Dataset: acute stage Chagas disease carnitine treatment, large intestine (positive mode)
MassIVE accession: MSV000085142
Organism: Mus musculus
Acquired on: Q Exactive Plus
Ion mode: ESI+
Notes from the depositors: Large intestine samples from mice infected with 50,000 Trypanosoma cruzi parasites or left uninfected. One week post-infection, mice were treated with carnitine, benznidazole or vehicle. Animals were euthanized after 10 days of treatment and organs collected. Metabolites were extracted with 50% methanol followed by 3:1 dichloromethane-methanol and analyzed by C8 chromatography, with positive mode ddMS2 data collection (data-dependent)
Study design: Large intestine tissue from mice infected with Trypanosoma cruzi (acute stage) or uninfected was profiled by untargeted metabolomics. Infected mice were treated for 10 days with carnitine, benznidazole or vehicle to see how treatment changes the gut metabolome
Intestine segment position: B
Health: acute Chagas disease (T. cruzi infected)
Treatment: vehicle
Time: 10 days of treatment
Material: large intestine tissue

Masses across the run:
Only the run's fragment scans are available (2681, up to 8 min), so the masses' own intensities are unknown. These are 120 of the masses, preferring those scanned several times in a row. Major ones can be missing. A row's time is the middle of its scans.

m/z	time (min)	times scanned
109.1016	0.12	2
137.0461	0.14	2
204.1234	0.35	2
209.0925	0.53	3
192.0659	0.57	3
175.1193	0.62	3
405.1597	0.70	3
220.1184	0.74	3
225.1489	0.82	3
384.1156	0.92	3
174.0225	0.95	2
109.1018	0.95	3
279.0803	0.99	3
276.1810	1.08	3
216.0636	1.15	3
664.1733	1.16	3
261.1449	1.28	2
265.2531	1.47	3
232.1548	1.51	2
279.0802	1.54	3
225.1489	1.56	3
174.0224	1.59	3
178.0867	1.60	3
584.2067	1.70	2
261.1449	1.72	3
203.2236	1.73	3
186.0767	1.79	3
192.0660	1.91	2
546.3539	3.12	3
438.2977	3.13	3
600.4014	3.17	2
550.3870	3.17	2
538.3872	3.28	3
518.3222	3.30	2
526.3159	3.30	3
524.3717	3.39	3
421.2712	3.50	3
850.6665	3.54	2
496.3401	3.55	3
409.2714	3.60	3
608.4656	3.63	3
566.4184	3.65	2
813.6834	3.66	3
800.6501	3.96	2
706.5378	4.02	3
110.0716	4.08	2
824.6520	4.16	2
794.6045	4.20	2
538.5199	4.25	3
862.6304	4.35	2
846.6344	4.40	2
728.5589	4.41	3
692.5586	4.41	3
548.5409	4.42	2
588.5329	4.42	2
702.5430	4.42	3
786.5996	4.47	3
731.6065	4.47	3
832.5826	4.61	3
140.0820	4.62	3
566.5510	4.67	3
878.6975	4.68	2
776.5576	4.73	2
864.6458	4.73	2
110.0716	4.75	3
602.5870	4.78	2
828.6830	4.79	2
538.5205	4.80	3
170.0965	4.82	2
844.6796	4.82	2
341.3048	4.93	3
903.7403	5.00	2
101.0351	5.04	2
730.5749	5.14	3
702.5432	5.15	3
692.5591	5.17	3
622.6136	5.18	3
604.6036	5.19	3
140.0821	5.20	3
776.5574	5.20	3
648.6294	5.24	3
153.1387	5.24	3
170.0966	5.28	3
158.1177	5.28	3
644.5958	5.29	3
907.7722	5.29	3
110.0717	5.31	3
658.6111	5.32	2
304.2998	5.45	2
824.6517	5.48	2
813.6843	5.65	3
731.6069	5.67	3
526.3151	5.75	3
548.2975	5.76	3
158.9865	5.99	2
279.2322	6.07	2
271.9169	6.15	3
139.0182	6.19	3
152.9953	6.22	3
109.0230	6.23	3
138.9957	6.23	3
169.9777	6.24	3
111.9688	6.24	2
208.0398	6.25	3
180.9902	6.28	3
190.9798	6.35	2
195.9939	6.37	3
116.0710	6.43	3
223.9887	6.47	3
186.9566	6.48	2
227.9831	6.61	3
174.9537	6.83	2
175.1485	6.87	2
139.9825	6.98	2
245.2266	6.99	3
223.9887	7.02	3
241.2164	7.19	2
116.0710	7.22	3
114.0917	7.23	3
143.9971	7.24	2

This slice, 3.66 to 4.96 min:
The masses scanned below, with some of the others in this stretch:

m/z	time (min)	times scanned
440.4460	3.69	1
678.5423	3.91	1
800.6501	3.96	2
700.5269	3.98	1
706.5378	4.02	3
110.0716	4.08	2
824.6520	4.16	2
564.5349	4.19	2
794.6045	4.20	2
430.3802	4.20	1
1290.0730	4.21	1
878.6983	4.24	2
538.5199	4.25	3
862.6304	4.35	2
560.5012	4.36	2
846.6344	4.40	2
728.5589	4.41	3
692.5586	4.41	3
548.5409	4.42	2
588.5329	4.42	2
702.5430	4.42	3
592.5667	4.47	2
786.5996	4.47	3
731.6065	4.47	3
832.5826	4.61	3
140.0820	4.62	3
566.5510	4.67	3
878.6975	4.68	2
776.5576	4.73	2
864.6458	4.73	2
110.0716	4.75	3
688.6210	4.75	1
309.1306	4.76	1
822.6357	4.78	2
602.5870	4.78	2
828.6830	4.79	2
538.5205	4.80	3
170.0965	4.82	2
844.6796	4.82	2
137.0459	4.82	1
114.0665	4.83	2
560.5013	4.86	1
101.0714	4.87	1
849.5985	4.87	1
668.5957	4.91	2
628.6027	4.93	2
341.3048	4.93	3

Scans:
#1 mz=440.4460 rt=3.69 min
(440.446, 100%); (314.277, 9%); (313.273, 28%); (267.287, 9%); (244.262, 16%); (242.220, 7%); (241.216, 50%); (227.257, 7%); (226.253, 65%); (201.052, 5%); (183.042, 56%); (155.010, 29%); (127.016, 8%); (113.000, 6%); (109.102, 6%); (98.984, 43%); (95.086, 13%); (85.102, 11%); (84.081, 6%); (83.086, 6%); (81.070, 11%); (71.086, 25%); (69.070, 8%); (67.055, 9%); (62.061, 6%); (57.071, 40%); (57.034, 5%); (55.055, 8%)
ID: Ion C28H58NO2+, likely [M+H]+ of C28H57NO2; structure open. Class: Fatty Acyls. A better scan would help confirm this.
Peak formulas, by exact mass: 55.055 = C4H7+; 57.034 = C3H5O+; 57.071 = C4H9+; 62.061 = C2H8NO+; 67.055 = C5H7+; 69.070 = C5H9+; 71.086 = C5H11+; 81.070 = C6H9+; 83.086 = C6H11+; 84.081 = C5H10N+; 85.102 = C6H13+; 95.086 = C7H11+; 109.102 = C8H13+; 226.253 = C15H32N+; 241.216 = C15H29O2+; 440.446 = C28H58NO2+ precursor

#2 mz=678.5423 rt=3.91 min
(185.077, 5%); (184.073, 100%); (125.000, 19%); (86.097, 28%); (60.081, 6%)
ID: [M+H]+ of PC O-29:0, C37H76NO7P (rule-based lipid annotation). Only the total of carbons and double bonds is known.
Peak formulas, by exact mass: 60.081 = C3H10N+; 86.097 = C5H12N+; 125.000 = C2H6O4P+; 184.073 = C5H15NO4P+

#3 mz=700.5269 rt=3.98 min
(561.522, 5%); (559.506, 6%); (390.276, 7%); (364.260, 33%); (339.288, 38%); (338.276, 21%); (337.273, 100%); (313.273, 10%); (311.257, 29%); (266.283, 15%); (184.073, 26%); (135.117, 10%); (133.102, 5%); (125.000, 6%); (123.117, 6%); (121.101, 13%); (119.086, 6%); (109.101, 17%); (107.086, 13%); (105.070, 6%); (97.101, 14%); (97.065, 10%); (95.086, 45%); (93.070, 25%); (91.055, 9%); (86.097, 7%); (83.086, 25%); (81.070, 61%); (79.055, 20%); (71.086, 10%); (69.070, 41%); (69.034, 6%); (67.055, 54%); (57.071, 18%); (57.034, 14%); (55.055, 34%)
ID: Appears at about the same time as scan 2, and the two masses fit one molecule, C37H76NO7P, as [M+H]+ there and [M+Na]+ here. So this ion is probably C37H76NNaO7P+.
Peak formulas, by exact mass: 55.055 = C4H7+; 57.034 = C3H5O+; 57.071 = C4H9+; 67.055 = C5H7+; 69.034 = C4H5O+; 69.070 = C5H9+; 71.086 = C5H11+; 79.055 = C6H7+; 81.070 = C6H9+; 83.086 = C6H11+; 86.097 = C5H12N+; 91.055 = C7H7+; 93.070 = C7H9+; 95.086 = C7H11+; 97.065 = C6H9O+; 97.101 = C7H13+; 105.070 = C8H9+; 107.086 = C8H11+; 109.101 = C8H13+; 119.086 = C9H11+; 121.101 = C9H13+; 123.117 = C9H15+; 133.102 = C10H13+; 135.117 = C10H15+; 266.283 = C18H36N+; 313.273 = C19H37O3+; 390.276 = C18H42NNaO4P+; 559.506 = C35H68NaO3+; 561.522 = C35H70NaO3+

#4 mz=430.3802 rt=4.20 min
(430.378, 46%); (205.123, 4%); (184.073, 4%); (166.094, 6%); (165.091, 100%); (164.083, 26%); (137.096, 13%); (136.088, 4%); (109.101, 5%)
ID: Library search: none. Ranked ion formulas (unconfirmed): C27H48N3O+ 0.57. The first would be C27H47N3O as [M+H]+. Under C27H48N3O+: assigned product ions: 164.083 C8H10N3O+, 137.096 C9H13O+, 136.088 C7H10N3+, 109.101 C8H13+.

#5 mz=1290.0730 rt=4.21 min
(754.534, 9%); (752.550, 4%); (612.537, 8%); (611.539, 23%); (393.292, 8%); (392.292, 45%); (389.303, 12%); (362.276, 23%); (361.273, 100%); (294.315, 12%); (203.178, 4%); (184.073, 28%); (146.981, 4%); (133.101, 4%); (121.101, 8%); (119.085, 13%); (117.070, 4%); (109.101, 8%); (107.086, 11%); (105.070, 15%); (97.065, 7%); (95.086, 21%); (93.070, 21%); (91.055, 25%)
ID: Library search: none. No formula scored well. Fragments with one fitting formula: 121.101 C9H13+, 119.085 C9H11+, 109.101 C8H13+, 107.086 C8H11+, 105.070 C8H9+, 97.065 C6H9O+, 95.086 C7H11+, 93.070 C7H9+, 91.055 C7H7+.

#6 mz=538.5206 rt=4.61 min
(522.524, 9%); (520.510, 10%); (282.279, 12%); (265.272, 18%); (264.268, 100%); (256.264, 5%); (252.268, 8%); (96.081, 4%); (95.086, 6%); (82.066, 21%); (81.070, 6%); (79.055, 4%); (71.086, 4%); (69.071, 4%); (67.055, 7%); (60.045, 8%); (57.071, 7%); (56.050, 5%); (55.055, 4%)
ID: ceramide; Cer 18:1;O2/16:0; C34H67NO3; [M+H]+. Double-bond positions are not determined.
Peak formulas, by exact mass: 55.055 = C4H7+; 56.050 = C3H6N+; 57.071 = C4H9+; 60.045 = C2H6NO+; 67.055 = C5H7+; 69.071 = C5H9+; 71.086 = C5H11+; 79.055 = C6H7+; 81.070 = C6H9+; 82.066 = C5H8N+; 95.086 = C7H11+; 96.081 = C6H10N+; 252.268 = C17H34N+; 256.264 = C16H34NO+; 264.268 = C18H34N+; 282.279 = C18H36NO+; 520.510 = C34H66NO2+ loss of H2O

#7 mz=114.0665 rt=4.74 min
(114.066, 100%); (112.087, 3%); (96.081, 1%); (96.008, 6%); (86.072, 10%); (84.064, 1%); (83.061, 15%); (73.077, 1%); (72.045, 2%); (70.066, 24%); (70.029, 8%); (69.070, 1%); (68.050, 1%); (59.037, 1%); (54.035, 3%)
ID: Ion formula C4H8N3O+; adduct and structure open.

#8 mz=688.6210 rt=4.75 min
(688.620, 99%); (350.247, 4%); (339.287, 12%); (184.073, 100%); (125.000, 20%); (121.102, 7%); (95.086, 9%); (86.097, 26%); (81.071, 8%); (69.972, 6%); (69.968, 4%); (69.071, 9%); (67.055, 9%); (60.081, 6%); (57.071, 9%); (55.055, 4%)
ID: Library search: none. No formula scored well. Fragments with one fitting formula: 121.102 C9H13+, 95.086 C7H11+, 86.097 C5H12N+, 81.071 C6H9+, 69.071 C5H9+, 67.055 C5H7+, 60.081 C3H10N+, 57.071 C4H9+.

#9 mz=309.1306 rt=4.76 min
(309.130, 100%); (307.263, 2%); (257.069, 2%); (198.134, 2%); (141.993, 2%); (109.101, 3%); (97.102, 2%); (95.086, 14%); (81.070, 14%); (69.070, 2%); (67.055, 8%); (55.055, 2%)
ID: Ion C14H22NaO6+, likely [M+Na]+ of C14H22O6; structure open. This ion alone may not settle the call.
Peak formulas, by exact mass: 55.055 = C4H7+; 67.055 = C5H7+; 69.070 = C5H9+; 81.070 = C6H9+; 95.086 = C7H11+; 97.102 = C7H13+; 109.101 = C8H13+; 309.130 = C14H22NaO6+ precursor

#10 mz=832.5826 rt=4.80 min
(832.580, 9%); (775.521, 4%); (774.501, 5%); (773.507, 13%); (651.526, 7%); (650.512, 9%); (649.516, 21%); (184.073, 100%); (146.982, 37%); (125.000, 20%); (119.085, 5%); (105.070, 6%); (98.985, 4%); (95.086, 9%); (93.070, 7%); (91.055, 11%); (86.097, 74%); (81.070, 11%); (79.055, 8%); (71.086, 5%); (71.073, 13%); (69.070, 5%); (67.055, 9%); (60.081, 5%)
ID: Ion formula probably C46H84NNaO8P+. Class: Glycerophospholipids.
Peak formulas, by exact mass: 60.081 = C3H10N+; 67.055 = C5H7+; 69.070 = C5H9+; 71.086 = C5H11+; 79.055 = C6H7+; 81.070 = C6H9+; 86.097 = C5H12N+; 91.055 = C7H7+; 93.070 = C7H9+; 95.086 = C7H11+; 105.070 = C8H9+; 119.085 = C9H11+; 146.982 = C2H5NaO4P+; 773.507 = C43H75NaO8P+ loss of C3H9N; 832.580 = C46H84NNaO8P+ precursor

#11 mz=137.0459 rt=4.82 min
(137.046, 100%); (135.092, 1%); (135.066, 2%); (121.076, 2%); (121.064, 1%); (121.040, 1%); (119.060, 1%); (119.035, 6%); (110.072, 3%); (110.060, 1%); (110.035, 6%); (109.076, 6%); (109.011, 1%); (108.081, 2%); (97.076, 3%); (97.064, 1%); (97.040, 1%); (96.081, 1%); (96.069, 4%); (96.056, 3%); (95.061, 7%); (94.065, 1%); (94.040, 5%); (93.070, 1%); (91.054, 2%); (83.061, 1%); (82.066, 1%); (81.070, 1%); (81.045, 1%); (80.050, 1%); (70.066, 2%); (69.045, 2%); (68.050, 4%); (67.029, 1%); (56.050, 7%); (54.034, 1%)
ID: Ion C5H5N4O+, likely [M+H]+ of C5H4N4O; structure open.

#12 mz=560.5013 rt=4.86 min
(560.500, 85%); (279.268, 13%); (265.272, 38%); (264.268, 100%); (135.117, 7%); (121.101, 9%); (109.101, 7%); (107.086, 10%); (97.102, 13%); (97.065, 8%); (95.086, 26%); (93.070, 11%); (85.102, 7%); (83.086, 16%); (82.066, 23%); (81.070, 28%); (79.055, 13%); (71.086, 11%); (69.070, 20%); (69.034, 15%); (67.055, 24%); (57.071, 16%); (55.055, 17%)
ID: This mass peaks at the same time as that of scan 6, and the two masses fit one molecule, C34H67NO3, as [M+H]+ there and [M+Na]+ here. The ion is then C34H67NNaO3+.
Peak formulas, by exact mass: 55.055 = C4H7+; 57.071 = C4H9+; 67.055 = C5H7+; 69.034 = C4H5O+; 69.070 = C5H9+; 71.086 = C5H11+; 79.055 = C6H7+; 81.070 = C6H9+; 82.066 = C5H8N+; 83.086 = C6H11+; 85.102 = C6H13+; 93.070 = C7H9+; 95.086 = C7H11+; 97.065 = C6H9O+; 97.102 = C7H13+; 107.086 = C8H11+; 109.101 = C8H13+; 121.101 = C9H13+; 135.117 = C10H15+; 560.500 = C34H67NNaO3+ precursor

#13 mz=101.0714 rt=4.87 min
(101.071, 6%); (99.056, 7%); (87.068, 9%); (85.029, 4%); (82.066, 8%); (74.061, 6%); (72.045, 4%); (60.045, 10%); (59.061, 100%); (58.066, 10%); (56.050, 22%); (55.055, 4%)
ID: Ion C4H9N2O+, likely [M+H]+ of C4H8N2O; structure open.
Peak formulas, by exact mass: 56.050 = C3H6N+ loss of CH3NO; 58.066 = C3H8N+ loss of HNCO; 59.061 = C2H7N2+ loss of C2H2O; 60.045 = C2H6NO+ loss of C2H3N; 72.045 = C3H6NO+ loss of CH3N; 74.061 = C3H8NO+ loss of HCN; 101.071 = C4H9N2O+ precursor

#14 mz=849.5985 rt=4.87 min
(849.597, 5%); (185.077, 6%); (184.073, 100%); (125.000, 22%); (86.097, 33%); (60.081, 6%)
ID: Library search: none. No formula scored well. Fragments with one fitting formula: 86.097 C5H12N+, 60.081 C3H10N+.

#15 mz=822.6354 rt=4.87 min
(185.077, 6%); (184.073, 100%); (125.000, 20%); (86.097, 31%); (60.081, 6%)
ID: Probably PC O-40:5, C48H88NO7P, as [M+H]+.
Peak formulas, by exact mass: 60.081 = C3H10N+; 86.097 = C5H12N+; 125.000 = C2H6O4P+; 184.073 = C5H15NO4P+

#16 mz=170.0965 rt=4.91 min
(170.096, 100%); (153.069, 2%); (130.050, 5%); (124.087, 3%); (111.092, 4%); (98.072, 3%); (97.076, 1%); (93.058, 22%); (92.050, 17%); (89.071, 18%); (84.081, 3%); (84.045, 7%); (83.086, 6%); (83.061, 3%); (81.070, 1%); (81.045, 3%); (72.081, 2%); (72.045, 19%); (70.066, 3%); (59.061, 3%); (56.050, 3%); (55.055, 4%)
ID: Ion formula C12H12N+; adduct and structure open.

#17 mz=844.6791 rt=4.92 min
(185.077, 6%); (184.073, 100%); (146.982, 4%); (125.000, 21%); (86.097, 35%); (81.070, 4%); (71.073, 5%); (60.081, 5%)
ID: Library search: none. No formula scored well. Fragments with one fitting formula: 86.097 C5H12N+, 60.081 C3H10N+.

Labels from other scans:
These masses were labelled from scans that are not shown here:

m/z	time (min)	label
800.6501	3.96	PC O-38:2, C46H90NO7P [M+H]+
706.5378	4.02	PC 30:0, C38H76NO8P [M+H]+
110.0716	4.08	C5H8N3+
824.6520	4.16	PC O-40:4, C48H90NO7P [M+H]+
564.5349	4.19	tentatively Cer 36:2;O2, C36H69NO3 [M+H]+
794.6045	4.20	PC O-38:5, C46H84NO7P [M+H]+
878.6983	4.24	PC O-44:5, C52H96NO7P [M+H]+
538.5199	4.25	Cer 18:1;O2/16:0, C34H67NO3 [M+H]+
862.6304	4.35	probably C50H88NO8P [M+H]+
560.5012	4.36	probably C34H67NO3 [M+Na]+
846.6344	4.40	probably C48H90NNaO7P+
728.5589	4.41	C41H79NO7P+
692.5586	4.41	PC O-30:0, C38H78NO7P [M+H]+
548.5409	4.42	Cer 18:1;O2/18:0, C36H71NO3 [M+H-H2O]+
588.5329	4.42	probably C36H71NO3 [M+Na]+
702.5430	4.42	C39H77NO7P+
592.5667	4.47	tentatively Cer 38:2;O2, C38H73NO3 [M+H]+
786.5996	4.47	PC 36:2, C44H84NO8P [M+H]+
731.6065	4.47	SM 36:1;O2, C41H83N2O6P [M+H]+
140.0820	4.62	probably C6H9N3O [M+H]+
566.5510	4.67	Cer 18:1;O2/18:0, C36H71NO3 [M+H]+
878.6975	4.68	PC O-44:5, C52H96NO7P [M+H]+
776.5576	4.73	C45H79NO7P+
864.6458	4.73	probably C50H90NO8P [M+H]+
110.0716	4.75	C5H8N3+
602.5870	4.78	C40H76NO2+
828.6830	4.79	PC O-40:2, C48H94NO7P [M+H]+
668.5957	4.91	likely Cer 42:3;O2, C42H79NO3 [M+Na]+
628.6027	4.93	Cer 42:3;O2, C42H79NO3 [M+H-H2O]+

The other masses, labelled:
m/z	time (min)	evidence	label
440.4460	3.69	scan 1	probably C28H57NO2 [M+H]+
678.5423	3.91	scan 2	PC O-29:0, C37H76NO7P [M+H]+
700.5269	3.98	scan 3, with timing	probably [M+Na]+ of the molecule that gives 678.5423 (PC O-29:0)
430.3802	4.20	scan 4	unassigned
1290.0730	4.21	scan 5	unassigned
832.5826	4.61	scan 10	tentatively C46H84NNaO8P+
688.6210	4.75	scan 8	unassigned
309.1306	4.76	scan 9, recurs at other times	probably C14H22O6 [M+Na]+ (perhaps background, or a peak's tail)
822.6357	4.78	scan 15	likely PC O-40:5, C48H88NO7P [M+H]+
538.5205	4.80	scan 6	Cer 18:1;O2/16:0, C34H67NO3 [M+H]+
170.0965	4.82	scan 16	probably C12H12N+
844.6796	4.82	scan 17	unassigned
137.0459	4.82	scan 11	probably C5H4N4O [M+H]+
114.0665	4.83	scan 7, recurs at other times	probably C4H8N3O+ (perhaps background, or a peak's tail)
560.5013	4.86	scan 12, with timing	probably [M+Na]+ of the molecule that gives 538.5205 (Cer 18:1;O2/16:0)
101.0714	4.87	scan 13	probably C4H8N2O [M+H]+
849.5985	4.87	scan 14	unassigned
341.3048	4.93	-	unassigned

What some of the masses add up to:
- At 3.91 min, 2 masses probably come from one molecule, PC O-29:0 (C37H76NO7P): 678.5423 [M+H]+ and 700.5269 [M+Na]+.
- At 4.80 min, 2 masses probably come from one molecule, Cer 18:1;O2/16:0 (C34H67NO3): 538.5205 [M+H]+ and 560.5013 [M+Na]+.